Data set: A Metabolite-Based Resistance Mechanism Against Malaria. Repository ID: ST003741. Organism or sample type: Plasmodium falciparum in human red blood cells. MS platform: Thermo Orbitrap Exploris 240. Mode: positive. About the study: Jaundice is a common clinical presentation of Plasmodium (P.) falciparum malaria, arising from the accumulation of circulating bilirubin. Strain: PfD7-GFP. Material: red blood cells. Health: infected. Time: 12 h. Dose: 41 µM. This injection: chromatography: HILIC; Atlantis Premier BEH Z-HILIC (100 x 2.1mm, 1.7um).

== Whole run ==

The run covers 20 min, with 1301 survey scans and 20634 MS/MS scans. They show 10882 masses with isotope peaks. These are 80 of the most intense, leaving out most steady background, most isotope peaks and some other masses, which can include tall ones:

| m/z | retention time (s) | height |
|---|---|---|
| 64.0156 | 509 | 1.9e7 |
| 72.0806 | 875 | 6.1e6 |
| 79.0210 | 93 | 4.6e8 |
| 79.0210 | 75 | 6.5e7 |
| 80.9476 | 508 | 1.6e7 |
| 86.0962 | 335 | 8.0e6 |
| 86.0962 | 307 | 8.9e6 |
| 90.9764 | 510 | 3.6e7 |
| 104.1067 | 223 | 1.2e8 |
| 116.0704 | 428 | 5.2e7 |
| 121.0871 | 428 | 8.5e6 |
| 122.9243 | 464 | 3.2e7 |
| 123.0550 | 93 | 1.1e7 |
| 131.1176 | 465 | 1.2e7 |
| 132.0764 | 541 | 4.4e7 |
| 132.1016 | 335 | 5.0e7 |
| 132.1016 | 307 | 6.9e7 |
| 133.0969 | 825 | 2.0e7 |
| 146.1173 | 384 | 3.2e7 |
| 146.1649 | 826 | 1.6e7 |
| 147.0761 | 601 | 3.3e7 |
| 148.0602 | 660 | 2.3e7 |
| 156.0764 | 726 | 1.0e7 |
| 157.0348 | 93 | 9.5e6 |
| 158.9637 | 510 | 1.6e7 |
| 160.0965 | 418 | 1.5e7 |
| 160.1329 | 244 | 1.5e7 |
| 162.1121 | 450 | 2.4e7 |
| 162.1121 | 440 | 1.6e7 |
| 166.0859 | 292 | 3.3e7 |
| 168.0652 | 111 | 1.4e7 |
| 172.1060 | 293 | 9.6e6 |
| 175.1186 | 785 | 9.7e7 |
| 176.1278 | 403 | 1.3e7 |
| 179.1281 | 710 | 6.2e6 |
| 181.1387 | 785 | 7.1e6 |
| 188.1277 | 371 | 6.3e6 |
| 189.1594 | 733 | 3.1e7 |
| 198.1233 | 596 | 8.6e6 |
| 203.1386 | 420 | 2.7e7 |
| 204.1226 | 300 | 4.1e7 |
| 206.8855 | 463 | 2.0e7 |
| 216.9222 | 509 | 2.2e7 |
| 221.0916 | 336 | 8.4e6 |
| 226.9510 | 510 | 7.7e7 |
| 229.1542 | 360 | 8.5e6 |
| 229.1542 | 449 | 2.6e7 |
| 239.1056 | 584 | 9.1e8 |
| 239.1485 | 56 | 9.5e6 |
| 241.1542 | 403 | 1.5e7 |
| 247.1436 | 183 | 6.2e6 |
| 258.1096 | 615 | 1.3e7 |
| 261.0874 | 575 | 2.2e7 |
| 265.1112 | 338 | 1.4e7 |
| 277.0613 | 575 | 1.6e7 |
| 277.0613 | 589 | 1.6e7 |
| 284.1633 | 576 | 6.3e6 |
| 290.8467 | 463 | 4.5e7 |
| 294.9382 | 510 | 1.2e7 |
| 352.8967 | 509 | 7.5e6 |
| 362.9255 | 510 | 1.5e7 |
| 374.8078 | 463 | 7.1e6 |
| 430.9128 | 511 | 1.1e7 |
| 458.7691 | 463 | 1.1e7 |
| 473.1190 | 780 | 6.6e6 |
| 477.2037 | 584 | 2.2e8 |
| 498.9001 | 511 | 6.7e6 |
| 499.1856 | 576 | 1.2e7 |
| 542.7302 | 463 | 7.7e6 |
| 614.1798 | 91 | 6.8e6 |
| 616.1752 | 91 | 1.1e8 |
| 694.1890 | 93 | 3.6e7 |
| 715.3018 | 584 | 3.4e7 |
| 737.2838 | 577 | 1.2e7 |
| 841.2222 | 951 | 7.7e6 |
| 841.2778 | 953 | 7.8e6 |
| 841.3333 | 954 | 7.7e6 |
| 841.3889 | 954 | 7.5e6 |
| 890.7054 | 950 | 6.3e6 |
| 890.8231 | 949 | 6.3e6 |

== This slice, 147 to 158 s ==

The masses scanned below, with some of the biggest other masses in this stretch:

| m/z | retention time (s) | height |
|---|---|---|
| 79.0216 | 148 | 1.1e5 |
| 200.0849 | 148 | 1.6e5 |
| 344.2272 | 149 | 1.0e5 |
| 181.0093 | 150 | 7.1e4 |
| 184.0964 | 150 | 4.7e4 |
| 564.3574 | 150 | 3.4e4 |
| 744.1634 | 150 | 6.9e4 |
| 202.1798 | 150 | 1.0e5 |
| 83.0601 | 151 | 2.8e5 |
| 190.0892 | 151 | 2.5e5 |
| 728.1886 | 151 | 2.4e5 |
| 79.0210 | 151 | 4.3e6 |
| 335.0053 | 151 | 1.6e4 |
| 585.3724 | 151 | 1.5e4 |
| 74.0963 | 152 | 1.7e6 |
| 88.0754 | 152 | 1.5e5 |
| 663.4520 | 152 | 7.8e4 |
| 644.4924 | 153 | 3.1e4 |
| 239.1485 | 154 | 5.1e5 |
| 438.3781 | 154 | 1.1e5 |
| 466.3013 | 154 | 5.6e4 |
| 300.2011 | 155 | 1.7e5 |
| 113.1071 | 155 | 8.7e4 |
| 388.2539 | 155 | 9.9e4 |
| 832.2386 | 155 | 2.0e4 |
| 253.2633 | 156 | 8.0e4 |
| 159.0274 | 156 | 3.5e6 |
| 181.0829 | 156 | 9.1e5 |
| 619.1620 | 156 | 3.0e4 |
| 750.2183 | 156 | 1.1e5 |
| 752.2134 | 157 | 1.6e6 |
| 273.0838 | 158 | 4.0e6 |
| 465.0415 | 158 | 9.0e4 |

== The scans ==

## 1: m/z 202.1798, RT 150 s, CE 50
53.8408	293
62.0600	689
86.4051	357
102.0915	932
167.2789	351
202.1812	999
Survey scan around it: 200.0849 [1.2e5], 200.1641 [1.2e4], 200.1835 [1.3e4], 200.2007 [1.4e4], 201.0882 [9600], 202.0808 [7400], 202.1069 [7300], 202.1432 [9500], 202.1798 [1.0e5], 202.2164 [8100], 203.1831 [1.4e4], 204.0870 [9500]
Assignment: Tentatively 4-Hydroxy-1-(2-hydroxyethyl)-2,2,6,6-tetramethylpiperidine, CC1(C)CC(O)CC(C)(C)N1CCO (C11H23NO2, [M+H]+).
Structure candidates for C11H23NO2 [M+H]+, most likely first:
  4-Hydroxy-1-(2-hydroxyethyl)-2,2,6,6-tetramethylpiperidine, CC1(C)CC(O)CC(C)(C)N1CCO (0.57)
  not listed (0.43)
Peaks:
  202.1812 C11H24NO2+ precursor
  102.0915 C5H12NO+
  62.0600 C2H8NO+

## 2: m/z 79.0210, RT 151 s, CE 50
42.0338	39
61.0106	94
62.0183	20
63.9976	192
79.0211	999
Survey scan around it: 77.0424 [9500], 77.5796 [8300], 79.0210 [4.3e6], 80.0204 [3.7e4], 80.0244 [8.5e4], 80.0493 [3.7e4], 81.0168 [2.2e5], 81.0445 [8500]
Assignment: [M+H]+ of C2H6OS, probably Dimethyl sulfoxide, C[S+](C)[O-].
Structure candidates for C2H6OS [M+H]+, most likely first:
  Dimethyl sulfoxide, C[S+](C)[O-] (0.77)
  not listed (0.23)
Peaks:
  79.0211 C2H7OS+ precursor
  61.0106 C2H5S+ (H2O lost)

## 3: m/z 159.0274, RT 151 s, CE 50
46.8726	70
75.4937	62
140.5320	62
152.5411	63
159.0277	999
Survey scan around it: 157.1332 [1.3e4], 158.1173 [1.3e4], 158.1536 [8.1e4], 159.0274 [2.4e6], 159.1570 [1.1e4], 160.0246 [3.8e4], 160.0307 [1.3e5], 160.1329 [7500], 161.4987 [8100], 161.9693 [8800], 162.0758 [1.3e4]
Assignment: Tentative composition C5H4N4NaO+. This scan alone may not settle the call.

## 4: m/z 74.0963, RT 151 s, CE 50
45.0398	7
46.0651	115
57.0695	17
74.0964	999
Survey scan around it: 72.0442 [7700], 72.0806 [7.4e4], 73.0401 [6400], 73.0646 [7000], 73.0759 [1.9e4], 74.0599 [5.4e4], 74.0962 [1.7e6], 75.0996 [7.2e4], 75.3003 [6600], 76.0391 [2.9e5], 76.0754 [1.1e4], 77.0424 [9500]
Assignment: Composition C4H12N+; not identified further. Class: Organonitrogen compounds. Possibly formed in the source.
Peaks:
  74.0964 C4H12N+ precursor
  57.0695 C4H9+ (NH3 lost)
  46.0651 C2H8N+ (C2H4 lost)

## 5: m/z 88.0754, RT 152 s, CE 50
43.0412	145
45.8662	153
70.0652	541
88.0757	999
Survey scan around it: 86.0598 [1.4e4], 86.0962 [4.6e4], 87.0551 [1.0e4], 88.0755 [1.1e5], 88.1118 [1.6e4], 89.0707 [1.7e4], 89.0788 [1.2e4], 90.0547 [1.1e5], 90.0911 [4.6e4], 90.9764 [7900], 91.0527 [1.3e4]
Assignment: Likely formula C4H9NO ([M+H]+, ion C4H10NO+). This scan alone may not settle the call.
Structure candidates for C4H9NO [M+H]+, most likely first:
  2-(1-Aziridinyl)ethanol, OCCN1CC1 (0.29)
  1-aminocyclobutan-1-ol, NC1(O)CCC1 (0.03)
  not listed (0.68)
Peaks:
  88.0757 C4H10NO+ precursor
  70.0652 C4H8N+ (H2O lost)

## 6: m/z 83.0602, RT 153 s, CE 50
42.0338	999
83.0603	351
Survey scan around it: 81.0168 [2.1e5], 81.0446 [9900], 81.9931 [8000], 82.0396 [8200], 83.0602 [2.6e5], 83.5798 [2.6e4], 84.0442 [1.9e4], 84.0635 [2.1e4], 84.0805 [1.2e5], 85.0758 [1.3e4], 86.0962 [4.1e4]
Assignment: Composition C4H7N2+; not identified further. This scan alone may not settle the call.
Peaks:
  83.0603 C4H7N2+ precursor
  42.0338 C2H4N+ (C2H3N lost)

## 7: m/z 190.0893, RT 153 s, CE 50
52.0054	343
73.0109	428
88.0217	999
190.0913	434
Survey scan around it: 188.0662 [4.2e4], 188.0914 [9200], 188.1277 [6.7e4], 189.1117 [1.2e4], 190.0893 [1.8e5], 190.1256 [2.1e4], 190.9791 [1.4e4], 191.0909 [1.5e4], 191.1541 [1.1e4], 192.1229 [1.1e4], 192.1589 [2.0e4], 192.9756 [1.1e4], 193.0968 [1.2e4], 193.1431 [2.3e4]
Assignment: Likely formula C8H15NO2S ([M+H]+, ion C8H16NO2S+).
Structure candidates for C8H15NO2S [M+H]+, most likely first:
  3-(1,3-thiazolidin-2-yl)oxan-4-ol, OC1CCOCC1C1NCCS1 (0.10)
  not listed (0.90)
Peaks:
  190.0913 C8H16NO2S+ precursor
  88.0217 C3H6NS+
  73.0109 C3H5S+

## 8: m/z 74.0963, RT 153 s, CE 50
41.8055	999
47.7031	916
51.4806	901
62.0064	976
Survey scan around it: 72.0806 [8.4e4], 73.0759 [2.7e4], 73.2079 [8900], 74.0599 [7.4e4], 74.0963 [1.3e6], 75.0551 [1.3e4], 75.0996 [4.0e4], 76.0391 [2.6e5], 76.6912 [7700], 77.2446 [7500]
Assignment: Composition C4H12N+; not identified further. This scan alone may not settle the call. Much of the strong signal is not assigned to this ion.

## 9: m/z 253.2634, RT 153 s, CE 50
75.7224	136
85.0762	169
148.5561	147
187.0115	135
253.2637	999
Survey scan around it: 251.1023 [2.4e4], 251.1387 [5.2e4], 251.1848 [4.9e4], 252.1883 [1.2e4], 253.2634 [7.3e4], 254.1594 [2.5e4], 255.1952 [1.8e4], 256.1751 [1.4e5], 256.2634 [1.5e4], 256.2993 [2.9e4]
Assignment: Composition C16H33N2+; not identified further. This scan alone may not settle the call.

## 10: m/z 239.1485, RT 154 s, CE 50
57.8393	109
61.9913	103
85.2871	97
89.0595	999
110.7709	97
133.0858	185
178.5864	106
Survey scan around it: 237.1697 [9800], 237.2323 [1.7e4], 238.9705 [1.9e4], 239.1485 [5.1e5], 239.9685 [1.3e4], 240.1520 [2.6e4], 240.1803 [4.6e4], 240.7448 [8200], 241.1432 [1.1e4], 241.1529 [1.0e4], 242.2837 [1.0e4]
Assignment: Tentatively pentaethylene glycol, OCCOCCOCCOCCOCCO (C10H22O6, [M+H]+).
Structure candidates for C10H22O6 [M+H]+, most likely first:
  pentaethylene glycol, OCCOCCOCCOCCOCCO (0.65)
  not listed (0.35)
Peaks:
  133.0858 C6H13O3+
  89.0595 C4H9O2+

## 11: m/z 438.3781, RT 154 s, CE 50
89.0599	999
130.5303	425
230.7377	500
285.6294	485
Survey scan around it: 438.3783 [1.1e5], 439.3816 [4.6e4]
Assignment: Tentative composition C23H52NO6+. This scan alone may not settle the call. Much of the strong signal is not assigned to this ion.

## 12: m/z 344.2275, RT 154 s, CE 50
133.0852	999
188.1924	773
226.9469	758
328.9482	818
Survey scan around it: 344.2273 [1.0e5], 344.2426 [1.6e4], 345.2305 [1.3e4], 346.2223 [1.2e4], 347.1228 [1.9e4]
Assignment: Tentative composition C14H34NO8+. This scan alone may not settle the call. Much of the strong signal is not assigned to this ion.

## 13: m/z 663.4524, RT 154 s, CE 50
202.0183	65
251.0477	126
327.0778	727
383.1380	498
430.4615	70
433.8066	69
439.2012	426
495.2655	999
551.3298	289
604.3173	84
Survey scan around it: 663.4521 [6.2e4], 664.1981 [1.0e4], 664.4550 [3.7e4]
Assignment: [M+H]+ of C42H63O4P; probably Tris(2,4-di-tert-butylphenyl)phosphate, CC(C)(C)c1ccc(OP(=O)(Oc2ccc(C(C)(C)C)cc2C(C)(C)C)Oc2ccc(C(C)(C)C)cc2C(C)(C)C)c(C(C)(C)C)c1 or a near isomer. Class: Organic phosphoric acids and derivatives.
Structure candidates for C42H63O4P [M+H]+, most likely first:
  Tris(2,4-di-tert-butylphenyl)phosphate, CC(C)(C)c1ccc(OP(=O)(Oc2ccc(C(C)(C)C)cc2C(C)(C)C)Oc2ccc(C(C)(C)C)cc2C(C)(C)C)c(C(C)(C)C)c1 (0.30)
  tris(3,5-ditert-butylphenyl) phosphate, CC(C)(C)c1cc(OP(=O)(Oc2cc(C(C)(C)C)cc(C(C)(C)C)c2)Oc2cc(C(C)(C)C)cc(C(C)(C)C)c2)cc(C(C)(C)C)c1 (0.05)
  tris[2-(2,4,4-trimethylpentan-2-yl)phenyl] phosphate, CC(C)(C)CC(C)(C)c1ccccc1OP(=O)(Oc1ccccc1C(C)(C)CC(C)(C)C)Oc1ccccc1C(C)(C)CC(C)(C)C (0.05)
  not listed (0.60)
Peaks:
  495.2655 C30H40O4P+
  327.0778 C18H16O4P+

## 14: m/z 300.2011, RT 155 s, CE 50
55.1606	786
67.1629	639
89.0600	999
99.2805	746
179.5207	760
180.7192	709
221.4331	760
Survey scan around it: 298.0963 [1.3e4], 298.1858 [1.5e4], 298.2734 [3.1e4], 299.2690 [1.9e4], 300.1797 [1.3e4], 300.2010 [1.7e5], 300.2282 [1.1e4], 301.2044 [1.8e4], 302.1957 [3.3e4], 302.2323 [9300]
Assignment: Composition C12H30NO7+; not identified further. Another ion of the same compound would help confirm this. Much of the strong signal is not assigned to this ion.

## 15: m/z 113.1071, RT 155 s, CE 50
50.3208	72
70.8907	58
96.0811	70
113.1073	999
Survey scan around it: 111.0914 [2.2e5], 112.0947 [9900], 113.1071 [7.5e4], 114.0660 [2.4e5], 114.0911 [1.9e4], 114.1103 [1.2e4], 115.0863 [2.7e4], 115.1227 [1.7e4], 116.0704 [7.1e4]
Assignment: Composition C6H13N2+; not identified further. This scan alone may not settle the call.

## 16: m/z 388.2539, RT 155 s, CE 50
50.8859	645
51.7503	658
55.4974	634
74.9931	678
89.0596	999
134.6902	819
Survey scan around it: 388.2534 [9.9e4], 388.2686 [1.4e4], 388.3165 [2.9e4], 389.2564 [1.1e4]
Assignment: Tentative composition C16H38NO9+. This scan alone may not settle the call. Much of the strong signal is not assigned to this ion.

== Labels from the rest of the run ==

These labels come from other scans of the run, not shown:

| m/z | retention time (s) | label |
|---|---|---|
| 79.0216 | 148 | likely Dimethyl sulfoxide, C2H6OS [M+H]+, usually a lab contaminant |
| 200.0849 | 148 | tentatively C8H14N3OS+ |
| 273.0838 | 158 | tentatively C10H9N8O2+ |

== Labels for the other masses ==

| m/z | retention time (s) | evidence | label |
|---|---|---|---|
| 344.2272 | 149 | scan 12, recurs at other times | tentatively C14H34NO8+ (the spectrum may be mixed) (perhaps background, or a peak's tail) |
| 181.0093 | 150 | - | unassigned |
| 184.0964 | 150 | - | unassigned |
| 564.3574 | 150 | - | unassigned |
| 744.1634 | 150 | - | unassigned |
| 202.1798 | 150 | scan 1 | tentatively 4-Hydroxy-1-(2-hydroxyethyl)-2,2,6,6-tetramethylpiperidine, C11H23NO2 [M+H]+, usually a lab contaminant |
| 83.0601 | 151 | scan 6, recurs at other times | probably C4H7N2+ (perhaps background, or a peak's tail) |
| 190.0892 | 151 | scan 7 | probably C8H15NO2S [M+H]+ |
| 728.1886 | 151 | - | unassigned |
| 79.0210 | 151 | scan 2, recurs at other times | likely Dimethyl sulfoxide, C2H6OS [M+H]+, usually a lab contaminant (perhaps background, or a peak's tail) |
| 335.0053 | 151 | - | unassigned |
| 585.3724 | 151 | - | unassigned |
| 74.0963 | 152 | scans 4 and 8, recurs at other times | C4H12N+ (perhaps background, or a peak's tail) |
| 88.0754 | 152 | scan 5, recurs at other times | probably C4H9NO [M+H]+ (perhaps background, or a peak's tail) |
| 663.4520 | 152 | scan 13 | likely Tris(2,4-di-tert-butylphenyl)phosphate or an isomer, C42H63O4P [M+H]+, usually a lab contaminant |
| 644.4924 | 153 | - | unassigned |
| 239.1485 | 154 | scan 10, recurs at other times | tentatively pentaethylene glycol, C10H22O6 [M+H]+, usually a lab contaminant (perhaps background, or a peak's tail) |
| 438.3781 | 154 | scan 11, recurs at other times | tentatively C23H52NO6+ (the spectrum may be mixed) (perhaps background, or a peak's tail) |
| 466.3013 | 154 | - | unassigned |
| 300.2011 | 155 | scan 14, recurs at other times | probably C12H30NO7+ (the spectrum may be mixed) (perhaps background, or a peak's tail) |
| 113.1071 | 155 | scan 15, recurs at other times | probably C6H13N2+ (perhaps background, or a peak's tail) |
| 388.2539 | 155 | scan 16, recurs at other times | tentatively C16H38NO9+ (the spectrum may be mixed) (perhaps background, or a peak's tail) |
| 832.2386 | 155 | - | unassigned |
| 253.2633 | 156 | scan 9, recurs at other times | probably C16H33N2+ (perhaps background, or a peak's tail) |
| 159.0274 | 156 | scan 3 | tentatively C5H4N4NaO+ |
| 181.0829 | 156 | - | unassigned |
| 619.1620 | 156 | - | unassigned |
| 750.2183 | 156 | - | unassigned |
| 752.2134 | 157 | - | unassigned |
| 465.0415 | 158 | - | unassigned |